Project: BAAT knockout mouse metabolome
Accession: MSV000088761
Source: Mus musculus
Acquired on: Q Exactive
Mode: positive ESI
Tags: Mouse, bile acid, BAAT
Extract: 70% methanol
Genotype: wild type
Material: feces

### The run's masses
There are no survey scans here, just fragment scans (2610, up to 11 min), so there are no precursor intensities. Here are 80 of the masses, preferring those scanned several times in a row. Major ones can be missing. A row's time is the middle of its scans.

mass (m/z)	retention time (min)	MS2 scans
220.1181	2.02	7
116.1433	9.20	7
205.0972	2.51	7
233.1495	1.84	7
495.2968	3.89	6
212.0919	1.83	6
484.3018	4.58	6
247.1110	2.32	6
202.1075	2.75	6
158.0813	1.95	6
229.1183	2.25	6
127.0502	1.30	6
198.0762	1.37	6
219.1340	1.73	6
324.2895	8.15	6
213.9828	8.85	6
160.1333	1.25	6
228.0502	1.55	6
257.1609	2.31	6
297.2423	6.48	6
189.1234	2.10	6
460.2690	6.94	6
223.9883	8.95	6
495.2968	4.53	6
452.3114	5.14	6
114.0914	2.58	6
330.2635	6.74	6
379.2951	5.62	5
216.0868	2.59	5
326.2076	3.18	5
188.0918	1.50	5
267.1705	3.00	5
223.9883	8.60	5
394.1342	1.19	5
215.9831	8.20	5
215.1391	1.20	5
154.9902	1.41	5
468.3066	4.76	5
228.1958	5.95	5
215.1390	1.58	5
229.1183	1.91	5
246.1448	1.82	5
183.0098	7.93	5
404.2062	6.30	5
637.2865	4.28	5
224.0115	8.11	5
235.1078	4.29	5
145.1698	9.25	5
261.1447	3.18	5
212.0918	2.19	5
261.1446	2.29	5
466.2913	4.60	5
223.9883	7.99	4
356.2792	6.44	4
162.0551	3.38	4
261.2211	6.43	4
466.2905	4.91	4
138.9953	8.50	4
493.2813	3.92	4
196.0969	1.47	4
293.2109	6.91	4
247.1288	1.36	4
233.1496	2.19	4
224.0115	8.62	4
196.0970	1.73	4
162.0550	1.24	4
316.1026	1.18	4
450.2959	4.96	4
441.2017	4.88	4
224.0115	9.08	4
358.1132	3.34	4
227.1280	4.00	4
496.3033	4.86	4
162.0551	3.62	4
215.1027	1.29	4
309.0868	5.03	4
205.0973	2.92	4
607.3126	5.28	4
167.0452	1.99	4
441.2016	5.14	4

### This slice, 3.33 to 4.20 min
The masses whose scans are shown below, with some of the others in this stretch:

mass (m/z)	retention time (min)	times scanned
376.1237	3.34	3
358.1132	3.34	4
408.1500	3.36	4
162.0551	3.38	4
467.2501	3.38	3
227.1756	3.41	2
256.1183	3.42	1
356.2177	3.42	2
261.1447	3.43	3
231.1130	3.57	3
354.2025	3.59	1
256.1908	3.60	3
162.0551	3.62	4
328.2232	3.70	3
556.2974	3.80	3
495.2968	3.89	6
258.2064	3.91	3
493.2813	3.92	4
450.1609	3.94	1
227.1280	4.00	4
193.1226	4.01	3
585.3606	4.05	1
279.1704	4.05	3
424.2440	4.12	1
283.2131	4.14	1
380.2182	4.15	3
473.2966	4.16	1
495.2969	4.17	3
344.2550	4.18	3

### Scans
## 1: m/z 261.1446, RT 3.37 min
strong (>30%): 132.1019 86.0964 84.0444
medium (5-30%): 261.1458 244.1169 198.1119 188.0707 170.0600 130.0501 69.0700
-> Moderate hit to gamma-Glutamylleucine, CC(C)CC(N=C(O)CCC(N)C(=O)O)C(=O)O; C11H20N2O5 as [M+H]+. The formula is firmer than the structure. Class: Organic acids and derivatives > Carboxylic acids and derivatives.
Assigned peaks: 84.0444 = C4H6NO+; 86.0964 = C5H12N+; 130.0501 = C5H8NO3+; 132.1019 = C6H14NO2+; 198.1119 = C10H16NO3+; 244.1169 = C11H18NO5+; 261.1458 = C11H21N2O5+ precursor

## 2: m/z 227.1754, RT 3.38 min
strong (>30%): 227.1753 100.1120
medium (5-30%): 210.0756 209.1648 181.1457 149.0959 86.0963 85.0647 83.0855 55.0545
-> The ion is C12H23N2O2+.
Assigned peaks: 55.0545 = C4H7+; 83.0855 = C6H11+; 85.0647 = C5H9O+; 86.0963 = C5H12N+; 100.1120 = C6H14N+; 149.0959 = C10H13O+; 209.1648 = C12H21N2O+; 227.1753 = C12H23N2O2+ precursor

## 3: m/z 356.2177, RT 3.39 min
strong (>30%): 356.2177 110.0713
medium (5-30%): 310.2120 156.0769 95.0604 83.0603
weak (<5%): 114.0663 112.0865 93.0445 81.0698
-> C17H30N3O5+; most likely C17H29N3O5 as [M+H]+. No structure assigned. Likely class: Carboxylic acids and derivatives.
Assigned peaks: 81.0698 = C6H9+; 83.0603 = C4H7N2+; 93.0445 = C5H5N2+; 95.0604 = C5H7N2+; 110.0713 = C5H8N3+; 156.0769 = C6H10N3O2+; 310.2120 = C16H28N3O3+; 356.2177 = C17H30N3O5+ precursor

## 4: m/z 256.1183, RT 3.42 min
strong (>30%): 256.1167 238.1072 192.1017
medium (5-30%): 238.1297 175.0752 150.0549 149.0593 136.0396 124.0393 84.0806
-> C12H18NO5+; most likely C12H17NO5 as [M+H]+. No structure assigned. Likely class: Carboxylic acids and derivatives.
Assigned peaks: 84.0806 = C5H10N+; 124.0393 = C6H6NO2+; 136.0396 = C7H6NO2+; 149.0593 = C9H9O2+; 150.0549 = C8H8NO2+; 175.0752 = C11H11O2+; 192.1017 = C11H14NO2+; 238.1072 = C12H16NO4+; 256.1167 = C12H18NO5+ precursor

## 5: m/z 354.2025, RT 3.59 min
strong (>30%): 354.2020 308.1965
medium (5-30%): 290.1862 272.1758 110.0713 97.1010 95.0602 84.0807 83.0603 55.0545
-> C17H28N3O5+; most likely C17H27N3O5 as [M+H]+. No structure assigned.
Assigned peaks: 55.0545 = C4H7+; 83.0603 = C4H7N2+; 84.0807 = C5H10N+; 95.0602 = C5H7N2+; 97.1010 = C7H13+; 110.0713 = C5H8N3+; 272.1758 = C16H22N3O+; 290.1862 = C16H24N3O2+; 308.1965 = C16H26N3O3+; 354.2020 = C17H28N3O5+ precursor
Candidates for C17H27N3O5 [M+H]+, with the chance of each: 0.18 O=C(O)CCCCCCCCCC(=O)NC(Cc1cnc[nH]1)C(=O)O (in silico); 0.10 CCCCCC1OC(O)CC1n1cnc(CC(NC(C)=O)C(=O)O)c1; 0.72 none of these

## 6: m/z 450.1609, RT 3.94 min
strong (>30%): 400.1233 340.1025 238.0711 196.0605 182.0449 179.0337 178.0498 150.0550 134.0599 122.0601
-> The ion is C18H28NO12+.
Assigned peaks: 122.0601 = C7H8NO+; 134.0599 = C8H8NO+; 150.0550 = C8H8NO2+; 178.0498 = C9H8NO3+; 179.0337 = C9H7O4+; 182.0449 = C8H8NO4+; 196.0605 = C9H10NO4+; 238.0711 = C11H12NO5+; 340.1025 = C15H18NO8+; 400.1233 = C17H22NO10+

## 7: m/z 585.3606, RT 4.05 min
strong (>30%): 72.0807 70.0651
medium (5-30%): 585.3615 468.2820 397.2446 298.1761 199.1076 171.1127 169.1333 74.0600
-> C27H49N6O8+; most likely C27H48N6O8 as [M+H]+. No structure assigned.
Assigned peaks: 70.0651 = C4H8N+; 72.0807 = C4H10N+; 74.0600 = C3H8NO+; 169.1333 = C9H17N2O+; 171.1127 = C8H15N2O2+; 199.1076 = C9H15N2O3+; 298.1761 = C14H24N3O4+; 397.2446 = C19H33N4O5+; 468.2820 = C22H38N5O6+; 585.3615 = C27H49N6O8+ precursor
Candidates for C27H48N6O8 [M+H]+, with the chance of each: 0.16 CC(NC(=O)C(NC(=O)C(NC(=O)C1CCCN1C(=O)C(N)C(C)O)C(C)C)C(C)C)C(=O)NC(C(=O)O)C(C)C (in silico); 0.84 none of these

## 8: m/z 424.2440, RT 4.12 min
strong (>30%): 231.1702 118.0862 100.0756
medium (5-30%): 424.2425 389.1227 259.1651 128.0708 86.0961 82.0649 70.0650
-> C21H34N3O6+; most likely C21H33N3O6 as [M+H]+. No structure assigned.
Assigned peaks: 70.0650 = C4H8N+; 82.0649 = C5H8N+; 86.0961 = C5H12N+; 100.0756 = C5H10NO+; 118.0862 = C5H12NO2+; 128.0708 = C6H10NO2+; 231.1702 = C11H23N2O3+; 259.1651 = C12H23N2O4+; 424.2425 = C21H34N3O6+ precursor

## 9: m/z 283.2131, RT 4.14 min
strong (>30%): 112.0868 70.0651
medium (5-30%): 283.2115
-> Formula C14H26N4O2 ([M+H]+), rings plus double bonds: 4. No structure assigned.
Assigned peaks: 70.0651 = C4H8N+; 112.0868 = C5H10N3+; 283.2115 = C14H27N4O2+ precursor

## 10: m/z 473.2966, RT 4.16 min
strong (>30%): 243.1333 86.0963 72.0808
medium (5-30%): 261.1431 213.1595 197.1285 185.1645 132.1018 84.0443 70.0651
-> C22H41N4O7+; most likely C22H40N4O7 as [M+H]+. No structure assigned.
Assigned peaks: 70.0651 = C4H8N+; 72.0808 = C4H10N+; 84.0443 = C4H6NO+; 86.0963 = C5H12N+; 132.1018 = C6H14NO2+; 185.1645 = C10H21N2O+; 197.1285 = C10H17N2O2+; 213.1595 = C11H21N2O2+; 243.1333 = C11H19N2O4+

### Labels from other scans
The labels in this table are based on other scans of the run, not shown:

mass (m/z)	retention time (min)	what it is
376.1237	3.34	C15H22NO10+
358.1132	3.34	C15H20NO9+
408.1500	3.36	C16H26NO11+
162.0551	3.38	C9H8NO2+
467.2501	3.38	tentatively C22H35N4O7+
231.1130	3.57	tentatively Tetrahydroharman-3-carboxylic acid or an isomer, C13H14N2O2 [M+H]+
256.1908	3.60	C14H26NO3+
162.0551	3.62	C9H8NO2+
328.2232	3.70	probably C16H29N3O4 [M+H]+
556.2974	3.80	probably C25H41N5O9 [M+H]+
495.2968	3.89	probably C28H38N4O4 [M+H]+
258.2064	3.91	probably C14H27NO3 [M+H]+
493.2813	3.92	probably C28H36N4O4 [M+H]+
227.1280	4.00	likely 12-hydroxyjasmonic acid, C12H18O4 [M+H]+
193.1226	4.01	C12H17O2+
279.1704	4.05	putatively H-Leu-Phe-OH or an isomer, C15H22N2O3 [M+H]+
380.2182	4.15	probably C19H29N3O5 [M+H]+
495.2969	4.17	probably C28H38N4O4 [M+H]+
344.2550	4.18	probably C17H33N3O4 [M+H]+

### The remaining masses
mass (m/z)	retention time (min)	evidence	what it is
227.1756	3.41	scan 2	C12H23N2O2+
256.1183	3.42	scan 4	probably C12H17NO5 [M+H]+
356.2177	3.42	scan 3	probably C17H29N3O5 [M+H]+
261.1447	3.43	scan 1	tentatively gamma-Glutamylleucine or an isomer, C11H20N2O5 [M+H]+
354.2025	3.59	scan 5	probably C17H27N3O5 [M+H]+
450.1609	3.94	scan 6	C18H28NO12+
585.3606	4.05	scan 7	probably C27H48N6O8 [M+H]+
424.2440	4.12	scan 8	probably C21H33N3O6 [M+H]+
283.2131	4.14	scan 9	probably C14H26N4O2 [M+H]+
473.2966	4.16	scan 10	probably C22H40N4O7 [M+H]+